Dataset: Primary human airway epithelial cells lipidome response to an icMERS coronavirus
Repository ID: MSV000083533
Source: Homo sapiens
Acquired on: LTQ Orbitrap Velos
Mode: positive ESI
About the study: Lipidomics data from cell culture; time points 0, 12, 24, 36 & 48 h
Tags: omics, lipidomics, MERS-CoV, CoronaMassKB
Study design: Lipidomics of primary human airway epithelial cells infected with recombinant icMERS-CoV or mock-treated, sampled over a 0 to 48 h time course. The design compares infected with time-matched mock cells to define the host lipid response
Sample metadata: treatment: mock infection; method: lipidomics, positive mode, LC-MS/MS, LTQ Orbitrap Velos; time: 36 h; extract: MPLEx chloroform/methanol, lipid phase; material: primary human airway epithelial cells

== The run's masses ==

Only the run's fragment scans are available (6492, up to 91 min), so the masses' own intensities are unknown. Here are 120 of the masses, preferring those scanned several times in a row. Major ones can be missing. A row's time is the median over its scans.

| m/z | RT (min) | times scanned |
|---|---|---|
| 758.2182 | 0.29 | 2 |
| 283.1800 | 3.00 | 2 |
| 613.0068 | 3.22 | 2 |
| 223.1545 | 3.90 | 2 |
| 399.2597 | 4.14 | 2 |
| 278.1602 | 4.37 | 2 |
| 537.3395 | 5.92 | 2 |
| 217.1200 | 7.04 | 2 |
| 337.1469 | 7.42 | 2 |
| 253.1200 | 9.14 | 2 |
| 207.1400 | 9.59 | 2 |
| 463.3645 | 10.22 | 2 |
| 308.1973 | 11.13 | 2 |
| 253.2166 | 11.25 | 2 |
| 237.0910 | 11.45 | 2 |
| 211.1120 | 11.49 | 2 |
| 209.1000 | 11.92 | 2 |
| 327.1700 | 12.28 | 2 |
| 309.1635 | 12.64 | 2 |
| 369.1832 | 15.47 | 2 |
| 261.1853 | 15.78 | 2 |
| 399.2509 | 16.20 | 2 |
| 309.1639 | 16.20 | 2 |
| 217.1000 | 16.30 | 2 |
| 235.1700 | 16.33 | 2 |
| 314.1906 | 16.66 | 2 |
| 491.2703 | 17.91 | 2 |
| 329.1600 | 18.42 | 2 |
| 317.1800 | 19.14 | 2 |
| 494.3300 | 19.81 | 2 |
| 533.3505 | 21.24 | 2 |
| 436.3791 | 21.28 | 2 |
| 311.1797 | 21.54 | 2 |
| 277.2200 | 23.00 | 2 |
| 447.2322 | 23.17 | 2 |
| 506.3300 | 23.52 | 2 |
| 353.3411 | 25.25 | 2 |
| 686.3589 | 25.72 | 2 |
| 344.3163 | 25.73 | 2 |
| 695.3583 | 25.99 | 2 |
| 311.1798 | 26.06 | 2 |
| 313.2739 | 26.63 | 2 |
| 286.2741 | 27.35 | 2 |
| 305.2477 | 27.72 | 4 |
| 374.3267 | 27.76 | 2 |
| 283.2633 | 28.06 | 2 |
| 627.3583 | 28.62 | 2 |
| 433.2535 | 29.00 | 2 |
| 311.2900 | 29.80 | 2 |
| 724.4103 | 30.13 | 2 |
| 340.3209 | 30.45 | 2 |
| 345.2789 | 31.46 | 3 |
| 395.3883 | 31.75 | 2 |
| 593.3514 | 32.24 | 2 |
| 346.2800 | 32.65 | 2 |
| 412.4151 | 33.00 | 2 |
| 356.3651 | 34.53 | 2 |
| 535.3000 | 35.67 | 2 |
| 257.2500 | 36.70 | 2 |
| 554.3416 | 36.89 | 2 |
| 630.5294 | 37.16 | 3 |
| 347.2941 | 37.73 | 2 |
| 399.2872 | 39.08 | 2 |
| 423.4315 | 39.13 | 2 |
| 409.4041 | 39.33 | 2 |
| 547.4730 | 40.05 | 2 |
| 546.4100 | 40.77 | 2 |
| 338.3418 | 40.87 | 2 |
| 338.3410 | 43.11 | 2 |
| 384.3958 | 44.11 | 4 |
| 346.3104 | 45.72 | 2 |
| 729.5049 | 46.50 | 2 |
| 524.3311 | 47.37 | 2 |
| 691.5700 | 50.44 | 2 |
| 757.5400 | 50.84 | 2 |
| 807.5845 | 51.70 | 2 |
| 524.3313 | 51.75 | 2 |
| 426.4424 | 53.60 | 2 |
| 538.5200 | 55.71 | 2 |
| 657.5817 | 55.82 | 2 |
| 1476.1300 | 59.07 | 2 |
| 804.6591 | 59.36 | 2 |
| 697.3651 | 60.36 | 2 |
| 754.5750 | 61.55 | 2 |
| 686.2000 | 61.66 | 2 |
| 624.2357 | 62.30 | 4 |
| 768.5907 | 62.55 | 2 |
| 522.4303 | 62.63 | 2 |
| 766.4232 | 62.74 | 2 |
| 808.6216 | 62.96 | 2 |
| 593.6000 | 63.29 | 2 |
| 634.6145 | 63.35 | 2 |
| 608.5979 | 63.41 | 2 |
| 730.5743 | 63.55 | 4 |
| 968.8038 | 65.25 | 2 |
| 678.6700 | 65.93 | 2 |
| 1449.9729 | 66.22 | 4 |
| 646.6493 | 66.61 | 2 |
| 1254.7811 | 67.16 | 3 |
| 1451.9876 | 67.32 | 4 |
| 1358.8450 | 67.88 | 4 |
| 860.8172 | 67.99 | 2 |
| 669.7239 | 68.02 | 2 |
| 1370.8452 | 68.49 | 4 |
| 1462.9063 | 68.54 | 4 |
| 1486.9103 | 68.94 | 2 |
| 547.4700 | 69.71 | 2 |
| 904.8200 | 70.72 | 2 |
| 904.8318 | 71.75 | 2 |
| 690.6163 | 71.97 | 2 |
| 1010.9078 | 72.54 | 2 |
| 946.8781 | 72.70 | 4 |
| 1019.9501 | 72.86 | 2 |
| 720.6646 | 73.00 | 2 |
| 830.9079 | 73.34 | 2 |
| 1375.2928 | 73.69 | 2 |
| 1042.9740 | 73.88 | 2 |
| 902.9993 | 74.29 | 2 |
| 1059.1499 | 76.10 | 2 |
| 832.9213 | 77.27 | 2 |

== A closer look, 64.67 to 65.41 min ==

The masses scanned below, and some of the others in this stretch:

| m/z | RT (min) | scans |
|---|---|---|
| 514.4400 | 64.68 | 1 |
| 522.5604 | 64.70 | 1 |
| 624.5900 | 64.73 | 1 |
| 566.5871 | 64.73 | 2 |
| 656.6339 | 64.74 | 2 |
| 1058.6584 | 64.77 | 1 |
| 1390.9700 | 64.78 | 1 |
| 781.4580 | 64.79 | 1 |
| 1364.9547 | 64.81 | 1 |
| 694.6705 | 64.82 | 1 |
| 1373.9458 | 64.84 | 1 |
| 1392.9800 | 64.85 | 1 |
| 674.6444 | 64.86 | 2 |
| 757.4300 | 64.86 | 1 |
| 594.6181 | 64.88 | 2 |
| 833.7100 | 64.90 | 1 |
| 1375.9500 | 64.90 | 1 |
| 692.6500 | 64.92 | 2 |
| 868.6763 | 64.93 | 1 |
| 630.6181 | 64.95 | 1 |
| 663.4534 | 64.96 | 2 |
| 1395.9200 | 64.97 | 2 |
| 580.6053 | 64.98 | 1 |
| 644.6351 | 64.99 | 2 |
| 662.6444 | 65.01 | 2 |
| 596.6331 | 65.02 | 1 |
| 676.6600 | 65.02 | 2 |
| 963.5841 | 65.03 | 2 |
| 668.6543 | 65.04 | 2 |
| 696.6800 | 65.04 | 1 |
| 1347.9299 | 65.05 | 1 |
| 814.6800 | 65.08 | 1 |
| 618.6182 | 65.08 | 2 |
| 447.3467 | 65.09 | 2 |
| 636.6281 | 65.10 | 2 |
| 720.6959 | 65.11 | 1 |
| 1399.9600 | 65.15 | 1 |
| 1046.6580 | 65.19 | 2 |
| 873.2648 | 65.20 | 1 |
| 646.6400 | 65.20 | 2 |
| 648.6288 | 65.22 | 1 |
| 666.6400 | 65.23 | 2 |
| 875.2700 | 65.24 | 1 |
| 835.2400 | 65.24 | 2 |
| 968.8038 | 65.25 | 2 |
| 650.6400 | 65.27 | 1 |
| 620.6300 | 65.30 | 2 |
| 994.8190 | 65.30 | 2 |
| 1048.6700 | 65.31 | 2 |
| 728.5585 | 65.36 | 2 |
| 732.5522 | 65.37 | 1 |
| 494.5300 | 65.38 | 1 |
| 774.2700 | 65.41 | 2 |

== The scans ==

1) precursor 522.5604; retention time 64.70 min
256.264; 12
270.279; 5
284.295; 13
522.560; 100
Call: Ion formula probably C35H72NO+.
Annotated peaks:
- 256.264 C16H34NO+
- 270.279 C17H36NO+
- 284.295 C18H38NO+
- 522.560 C35H72NO+ precursor

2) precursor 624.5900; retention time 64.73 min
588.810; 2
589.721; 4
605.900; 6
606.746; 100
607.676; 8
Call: Reads as inorganic or metal-containing ion.

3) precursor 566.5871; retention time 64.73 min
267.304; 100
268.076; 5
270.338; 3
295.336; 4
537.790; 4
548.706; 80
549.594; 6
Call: Composition C37H76NO2+; not identified further. This scan alone may not settle the call.
Annotated peaks:
- 267.304 C19H39+

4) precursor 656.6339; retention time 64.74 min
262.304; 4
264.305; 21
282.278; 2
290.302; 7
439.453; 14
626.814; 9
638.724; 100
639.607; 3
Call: Ion formula probably C44H82NO2+. This scan alone may not settle the call. Some main peaks are unassigned, so the spectrum may be mixed.

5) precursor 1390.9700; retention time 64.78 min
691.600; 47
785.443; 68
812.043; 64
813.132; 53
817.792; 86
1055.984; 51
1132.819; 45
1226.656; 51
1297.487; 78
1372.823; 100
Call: Ion formula probably C75H142NO17P2+. Another ion of the same compound would help confirm this.

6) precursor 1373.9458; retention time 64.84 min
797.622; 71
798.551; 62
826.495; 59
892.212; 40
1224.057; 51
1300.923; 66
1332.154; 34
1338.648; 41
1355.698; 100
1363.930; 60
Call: Ion formula probably C75H139O17P2+. Another ion of the same compound would help confirm this. Some main peaks are unassigned, so the spectrum may be mixed.

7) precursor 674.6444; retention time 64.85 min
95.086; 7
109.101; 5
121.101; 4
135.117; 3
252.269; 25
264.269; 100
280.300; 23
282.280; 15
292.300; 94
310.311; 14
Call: Fragments are those of a ceramide. Mass fits Cer 44:3;O2, C44H83NO3, as [M+H]+.
Annotated peaks:
- 95.086 C7H11+
- 109.101 C8H13+
- 121.101 C9H13+
- 252.269 C17H34N+
- 264.269 C18H34N+
- 280.300 C19H38N+
- 282.280 C18H36NO+
- 292.300 C20H38N+
- 310.311 C20H40NO+

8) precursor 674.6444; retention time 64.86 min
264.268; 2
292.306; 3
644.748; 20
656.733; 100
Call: Composition C44H84NO3+; not identified further. This scan alone may not settle the call. Some main peaks are unassigned, so the spectrum may be mixed.

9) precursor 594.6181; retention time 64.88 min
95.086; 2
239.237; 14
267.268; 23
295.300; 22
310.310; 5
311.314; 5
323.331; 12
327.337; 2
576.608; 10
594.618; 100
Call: Formula only (level 4): C39H79NO2, [M+H]+.
Annotated peaks:
- 95.086 C7H11+
- 239.237 C16H31O+
- 267.268 C18H35O+
- 295.300 C20H39O+
- 310.310 C20H40NO+
- 323.331 C22H43O+
- 576.608 C39H78NO+
- 594.618 C39H80NO2+ precursor

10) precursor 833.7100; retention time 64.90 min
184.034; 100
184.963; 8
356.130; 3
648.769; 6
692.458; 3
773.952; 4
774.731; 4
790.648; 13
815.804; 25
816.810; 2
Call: Ion formula probably C47H98N2O7P+. This scan alone may not settle the call. Some main peaks are unassigned, so the spectrum may be mixed.

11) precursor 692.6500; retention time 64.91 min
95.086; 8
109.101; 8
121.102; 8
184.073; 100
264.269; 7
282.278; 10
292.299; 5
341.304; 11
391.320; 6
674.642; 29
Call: Mass differences fit H2O to 674.642. Low-mass fragments fit 121.102 C9H13+, 109.101 C8H13+, 95.086 C7H11+. No confident formula. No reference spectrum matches.

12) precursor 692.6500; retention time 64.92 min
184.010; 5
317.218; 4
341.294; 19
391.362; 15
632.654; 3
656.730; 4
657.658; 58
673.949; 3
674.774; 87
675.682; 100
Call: Reads as inorganic or metal-containing ion.

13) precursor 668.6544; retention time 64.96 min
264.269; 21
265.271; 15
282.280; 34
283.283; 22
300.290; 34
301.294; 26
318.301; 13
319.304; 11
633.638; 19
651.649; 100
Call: Composition C42H86NO4+; not identified further.

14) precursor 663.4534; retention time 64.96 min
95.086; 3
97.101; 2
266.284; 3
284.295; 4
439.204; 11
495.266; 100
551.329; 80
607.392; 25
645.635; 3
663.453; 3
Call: Likely Tris(2,4-di-tert-butylphenyl)phosphate, CC(C)(C)c1ccc(OP(=O)(Oc2ccc(C(C)(C)C)cc2C(C)(C)C)Oc2ccc(C(C)(C)C)cc2C(C)(C)C)c(C(C)(C)C)c1 (C42H63O4P, [M+H]+).
Annotated peaks:
- 439.204 C26H32O4P+
- 495.266 C30H40O4P+
- 551.329 C34H48O4P+
- 607.392 C38H56O4P+
- 663.453 C42H64O4P+ precursor
Candidates for C42H63O4P [M+H]+, with the chance of each:
- Tris(2,4-di-tert-butylphenyl)phosphate, CC(C)(C)c1ccc(OP(=O)(Oc2ccc(C(C)(C)C)cc2C(C)(C)C)Oc2ccc(C(C)(C)C)cc2C(C)(C)C)c(C(C)(C)C)c1 0.79
- tris(3,5-ditert-butylphenyl) phosphate, CC(C)(C)c1cc(OP(=O)(Oc2cc(C(C)(C)C)cc(C(C)(C)C)c2)Oc2cc(C(C)(C)C)cc(C(C)(C)C)c2)cc(C(C)(C)C)c1 0.04
- not listed 0.17

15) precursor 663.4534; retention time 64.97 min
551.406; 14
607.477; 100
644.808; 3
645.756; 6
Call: Composition C42H64O4P+; not identified further. This scan alone may not settle the call.

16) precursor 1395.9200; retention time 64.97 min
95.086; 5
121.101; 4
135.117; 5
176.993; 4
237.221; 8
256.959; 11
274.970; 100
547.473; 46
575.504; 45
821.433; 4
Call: Ion C75H138NaO17P2+, likely [M+Na]+ of C75H138O17P2; structure open.
Annotated peaks:
- 95.086 C7H11+
- 121.101 C9H13+
- 135.117 C10H15+
- 176.993 C3H7NaO5P+
- 237.221 C16H29O+
- 256.959 C3H8NaO8P2+
- 274.970 C3H10NaO9P2+

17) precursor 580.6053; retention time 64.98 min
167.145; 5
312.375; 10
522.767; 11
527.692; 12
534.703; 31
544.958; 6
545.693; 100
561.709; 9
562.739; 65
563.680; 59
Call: Reads as inorganic or metal-containing ion.

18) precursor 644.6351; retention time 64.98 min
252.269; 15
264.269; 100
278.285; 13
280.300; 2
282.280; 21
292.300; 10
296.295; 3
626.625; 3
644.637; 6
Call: Composition C43H82NO2+; not identified further.
Annotated peaks:
- 252.269 C17H34N+
- 264.269 C18H34N+
- 278.285 C19H36N+
- 282.280 C18H36NO+
- 292.300 C20H38N+
- 644.637 C43H82NO2+ precursor

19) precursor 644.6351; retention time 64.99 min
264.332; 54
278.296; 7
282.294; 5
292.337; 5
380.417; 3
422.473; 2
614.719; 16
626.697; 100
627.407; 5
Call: Composition C43H82NO2+; not identified further. This scan alone may not settle the call. Some main peaks are unassigned, so the spectrum may be mixed.

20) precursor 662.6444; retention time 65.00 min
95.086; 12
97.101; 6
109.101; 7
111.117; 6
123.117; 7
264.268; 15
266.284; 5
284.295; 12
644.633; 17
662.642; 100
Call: Lipid: Cer 18:1;O2/25:1 (C43H83NO3, [M+H]+).
Annotated peaks:
- 95.086 C7H11+
- 97.101 C7H13+
- 109.101 C8H13+
- 111.117 C8H15+
- 123.117 C9H15+
- 264.268 C18H34N+
- 266.284 C18H36N+
- 284.295 C18H38NO+
- 644.633 C43H82NO2+
- 662.642 C43H84NO3+ precursor

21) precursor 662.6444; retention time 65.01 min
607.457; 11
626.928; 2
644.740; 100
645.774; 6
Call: Reads as inorganic or metal-containing ion.

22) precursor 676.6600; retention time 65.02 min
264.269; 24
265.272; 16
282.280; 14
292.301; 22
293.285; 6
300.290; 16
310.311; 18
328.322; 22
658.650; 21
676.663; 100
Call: Cer 44:2;O2, C44H85NO3, [M+H]+; ceramide by its class-specific fragments. Sum composition; the individual chains are not resolved.
Annotated peaks:
- 264.269 C18H34N+
- 282.280 C18H36NO+
- 292.301 C20H38N+
- 293.285 C20H37O+
- 300.290 C18H38NO2+
- 310.311 C20H40NO+
- 328.322 C20H42NO2+
- 658.650 C44H84NO2+
- 676.663 C44H86NO3+ precursor

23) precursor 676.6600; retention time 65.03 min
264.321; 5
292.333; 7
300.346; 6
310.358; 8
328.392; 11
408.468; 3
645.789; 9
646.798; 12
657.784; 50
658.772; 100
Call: Composition C44H86NO3+; not identified further. This scan alone may not settle the call. Some main peaks are unassigned, so the spectrum may be mixed.

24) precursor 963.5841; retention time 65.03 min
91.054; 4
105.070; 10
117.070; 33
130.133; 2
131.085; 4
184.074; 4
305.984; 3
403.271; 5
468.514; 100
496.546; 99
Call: Low-mass fragments fit 117.070 C9H9+, 105.070 C8H9+. No confident formula. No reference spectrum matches.

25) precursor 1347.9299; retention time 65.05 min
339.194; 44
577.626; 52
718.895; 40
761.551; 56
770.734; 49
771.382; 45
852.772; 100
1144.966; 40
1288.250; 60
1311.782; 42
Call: Ion formula probably C71H138NaO17P2+. Some main peaks are unassigned, so the spectrum may be mixed.

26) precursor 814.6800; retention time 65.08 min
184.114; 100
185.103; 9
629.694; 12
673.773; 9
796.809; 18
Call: Ion formula probably C46H93N3O6P+. This scan alone may not settle the call.

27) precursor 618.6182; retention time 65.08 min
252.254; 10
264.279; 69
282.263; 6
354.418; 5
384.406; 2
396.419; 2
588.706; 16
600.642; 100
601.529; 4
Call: Composition C41H80NO2+; not identified further. This scan alone may not settle the call. Some main peaks are unassigned, so the spectrum may be mixed.

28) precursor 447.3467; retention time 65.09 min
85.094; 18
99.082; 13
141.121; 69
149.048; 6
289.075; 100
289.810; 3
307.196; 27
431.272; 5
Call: Ion formula probably C28H47O4+. Some main peaks are unassigned, so the spectrum may be mixed.

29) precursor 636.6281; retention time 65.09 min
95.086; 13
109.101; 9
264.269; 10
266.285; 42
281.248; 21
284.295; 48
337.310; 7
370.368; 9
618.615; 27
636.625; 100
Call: Low-mass fragments fit 109.101 C8H13+, 95.086 C7H11+. No confident formula. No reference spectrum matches.

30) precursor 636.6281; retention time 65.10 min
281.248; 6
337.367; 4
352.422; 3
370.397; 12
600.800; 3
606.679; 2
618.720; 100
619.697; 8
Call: Ion formula probably C41H82NO3+.

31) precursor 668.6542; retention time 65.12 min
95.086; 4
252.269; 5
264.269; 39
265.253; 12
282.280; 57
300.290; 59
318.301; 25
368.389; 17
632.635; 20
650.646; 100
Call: Likely the lipid Cer 42:0;O3 (C42H85NO4, [M+H]+).
Annotated peaks:
- 252.269 C17H34N+
- 264.269 C18H34N+
- 265.253 C18H33O+
- 282.280 C18H36NO+
- 300.290 C18H38NO2+
- 318.301 C18H40NO3+
- 368.389 C24H50NO+
- 632.635 C42H82NO2+
- 650.646 C42H84NO3+

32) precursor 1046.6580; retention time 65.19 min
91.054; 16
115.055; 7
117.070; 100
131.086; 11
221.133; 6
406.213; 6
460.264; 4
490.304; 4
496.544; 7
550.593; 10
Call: Low-mass fragments fit 131.086 C10H11+, 117.070 C9H9+, 115.055 C9H7+, 91.054 C7H7+. No confident formula. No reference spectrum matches.

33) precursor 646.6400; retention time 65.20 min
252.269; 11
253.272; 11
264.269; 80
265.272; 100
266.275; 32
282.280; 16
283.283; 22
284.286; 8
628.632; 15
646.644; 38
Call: Ion formula probably C43H82NO2+. The selected precursor is its M+2 isotope peak.

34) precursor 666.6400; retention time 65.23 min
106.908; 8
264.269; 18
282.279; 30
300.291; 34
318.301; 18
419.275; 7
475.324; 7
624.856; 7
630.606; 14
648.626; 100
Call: Ion C42H84NO4+, likely [M+H]+ of C42H83NO4; structure open.
Annotated peaks:
- 264.269 C18H34N+
- 282.279 C18H36NO+
- 300.291 C18H38NO2+
- 318.301 C18H40NO3+
- 648.626 C42H82NO3+

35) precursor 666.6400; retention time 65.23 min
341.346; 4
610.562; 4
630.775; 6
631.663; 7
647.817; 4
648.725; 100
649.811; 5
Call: Ion formula probably C42H84NO4+. Some main peaks are unassigned, so the spectrum may be mixed.

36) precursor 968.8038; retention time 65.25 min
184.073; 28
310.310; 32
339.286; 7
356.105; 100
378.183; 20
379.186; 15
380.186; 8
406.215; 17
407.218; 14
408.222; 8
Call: Ion formula probably C57H111NO8P+. This scan alone may not settle the call.

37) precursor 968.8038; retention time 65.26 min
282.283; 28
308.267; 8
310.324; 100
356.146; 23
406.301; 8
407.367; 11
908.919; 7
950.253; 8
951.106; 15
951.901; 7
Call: Ion C57H111NO8P+, likely [M+H]+ of C57H110NO8P; structure open.
Annotated peaks:
- 356.146 C13H27NO8P+

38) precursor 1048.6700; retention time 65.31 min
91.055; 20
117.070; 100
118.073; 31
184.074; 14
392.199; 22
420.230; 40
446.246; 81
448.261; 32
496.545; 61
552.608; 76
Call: Low-mass fragments fit 117.070 C9H9+, 91.055 C7H7+. No confident formula. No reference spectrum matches.

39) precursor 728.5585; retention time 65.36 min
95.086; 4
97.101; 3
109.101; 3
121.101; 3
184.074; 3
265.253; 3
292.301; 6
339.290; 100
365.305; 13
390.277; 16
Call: Ion C41H79NO7P+, likely [M+H]+ of C41H78NO7P; structure open. Likely class: Glycerophospholipids.
Annotated peaks:
- 95.086 C7H11+
- 292.301 C20H38N+
- 339.290 C21H39O3+
- 365.305 C23H41O3+
- 390.277 C20H41NO4P+

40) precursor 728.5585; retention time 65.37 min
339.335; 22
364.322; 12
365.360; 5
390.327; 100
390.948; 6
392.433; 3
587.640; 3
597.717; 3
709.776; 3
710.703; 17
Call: Ion C41H79NO7P+, likely [M+H]+ of C41H78NO7P; structure open. This scan alone may not settle the call.
Annotated peaks:
- 364.322 C23H42NO2+

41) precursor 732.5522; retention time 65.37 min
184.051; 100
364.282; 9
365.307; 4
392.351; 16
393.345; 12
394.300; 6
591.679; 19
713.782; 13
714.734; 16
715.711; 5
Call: Ion formula probably C40H79NO8P+.

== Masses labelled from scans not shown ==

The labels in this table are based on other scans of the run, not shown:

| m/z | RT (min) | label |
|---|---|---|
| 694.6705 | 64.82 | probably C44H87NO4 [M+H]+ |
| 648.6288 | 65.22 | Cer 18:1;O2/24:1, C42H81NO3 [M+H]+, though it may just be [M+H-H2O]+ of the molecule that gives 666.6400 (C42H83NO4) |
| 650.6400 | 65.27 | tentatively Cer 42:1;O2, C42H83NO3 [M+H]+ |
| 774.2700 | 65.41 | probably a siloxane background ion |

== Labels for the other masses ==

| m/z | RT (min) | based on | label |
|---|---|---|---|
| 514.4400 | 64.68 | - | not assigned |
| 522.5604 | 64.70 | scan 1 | tentatively C35H72NO+ |
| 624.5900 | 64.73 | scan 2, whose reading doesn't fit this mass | not assigned |
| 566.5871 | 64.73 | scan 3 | probably C37H76NO2+ |
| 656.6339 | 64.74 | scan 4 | tentatively C44H82NO2+ (the spectrum may be mixed) |
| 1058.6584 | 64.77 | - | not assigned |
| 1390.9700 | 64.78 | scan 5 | tentatively C75H142NO17P2+ |
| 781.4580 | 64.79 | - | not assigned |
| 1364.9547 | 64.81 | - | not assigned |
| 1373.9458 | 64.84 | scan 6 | tentatively C75H139O17P2+ (the spectrum may be mixed) |
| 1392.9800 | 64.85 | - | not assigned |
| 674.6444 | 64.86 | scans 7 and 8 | Cer 44:3;O2, C44H83NO3 [M+H]+ |
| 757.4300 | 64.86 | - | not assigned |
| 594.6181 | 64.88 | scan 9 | probably C39H79NO2 [M+H]+ |
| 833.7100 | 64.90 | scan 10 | tentatively C47H98N2O7P+ (the spectrum may be mixed) |
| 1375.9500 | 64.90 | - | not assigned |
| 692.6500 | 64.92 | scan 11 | not assigned |
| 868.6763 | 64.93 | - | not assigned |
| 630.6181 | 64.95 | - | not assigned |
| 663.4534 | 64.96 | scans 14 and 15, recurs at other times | likely Tris(2,4-di-tert-butylphenyl)phosphate, C42H63O4P [M+H]+, usually a lab contaminant (perhaps background, or a peak's tail) |
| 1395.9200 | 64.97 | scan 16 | probably C75H138O17P2 [M+Na]+ |
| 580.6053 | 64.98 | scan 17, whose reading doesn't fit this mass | not assigned |
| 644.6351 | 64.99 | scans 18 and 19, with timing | probably [M+H-H2O]+ of the molecule that gives 662.6444 (Cer 18:1;O2/25:1) |
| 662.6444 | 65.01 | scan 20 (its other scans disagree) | Cer 18:1;O2/25:1, C43H83NO3 [M+H]+ |
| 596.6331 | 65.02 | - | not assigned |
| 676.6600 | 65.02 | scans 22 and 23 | Cer 44:2;O2, C44H85NO3 [M+H]+ |
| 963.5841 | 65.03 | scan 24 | not assigned |
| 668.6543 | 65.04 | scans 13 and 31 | likely Cer 42:0;O3, C42H85NO4 [M+H]+ |
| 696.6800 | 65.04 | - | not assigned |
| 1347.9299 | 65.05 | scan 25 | tentatively C71H138NaO17P2+ (the spectrum may be mixed) |
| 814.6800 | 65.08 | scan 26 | tentatively C46H93N3O6P+ |
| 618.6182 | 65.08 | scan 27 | probably C41H80NO2+ (the spectrum may be mixed) |
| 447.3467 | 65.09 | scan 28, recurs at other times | tentatively C28H47O4+ (the spectrum may be mixed) (perhaps background, or a peak's tail) |
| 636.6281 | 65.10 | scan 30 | tentatively C41H82NO3+ |
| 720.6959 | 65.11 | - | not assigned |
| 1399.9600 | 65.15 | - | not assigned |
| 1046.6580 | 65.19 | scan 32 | not assigned |
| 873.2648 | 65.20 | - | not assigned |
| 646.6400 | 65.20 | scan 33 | perhaps an isotope peak of C43H82NO2+ |
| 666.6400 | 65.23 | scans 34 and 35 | probably C42H83NO4 [M+H]+ |
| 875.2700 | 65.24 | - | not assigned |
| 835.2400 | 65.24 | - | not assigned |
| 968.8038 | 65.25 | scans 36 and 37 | probably C57H110NO8P [M+H]+ |
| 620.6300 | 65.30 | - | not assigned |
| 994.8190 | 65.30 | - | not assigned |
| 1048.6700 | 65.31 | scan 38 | not assigned |
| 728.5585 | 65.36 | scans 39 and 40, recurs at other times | probably C41H78NO7P [M+H]+ (perhaps background, or a peak's tail) |
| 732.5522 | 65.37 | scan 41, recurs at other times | tentatively C40H79NO8P+ (perhaps background, or a peak's tail) |
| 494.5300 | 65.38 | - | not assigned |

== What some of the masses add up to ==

- At 65.01 min, 2 masses probably come from one molecule, Cer 18:1;O2/25:1 (C43H83NO3): 662.6444 [M+H]+ and 644.6351 [M+H-H2O]+.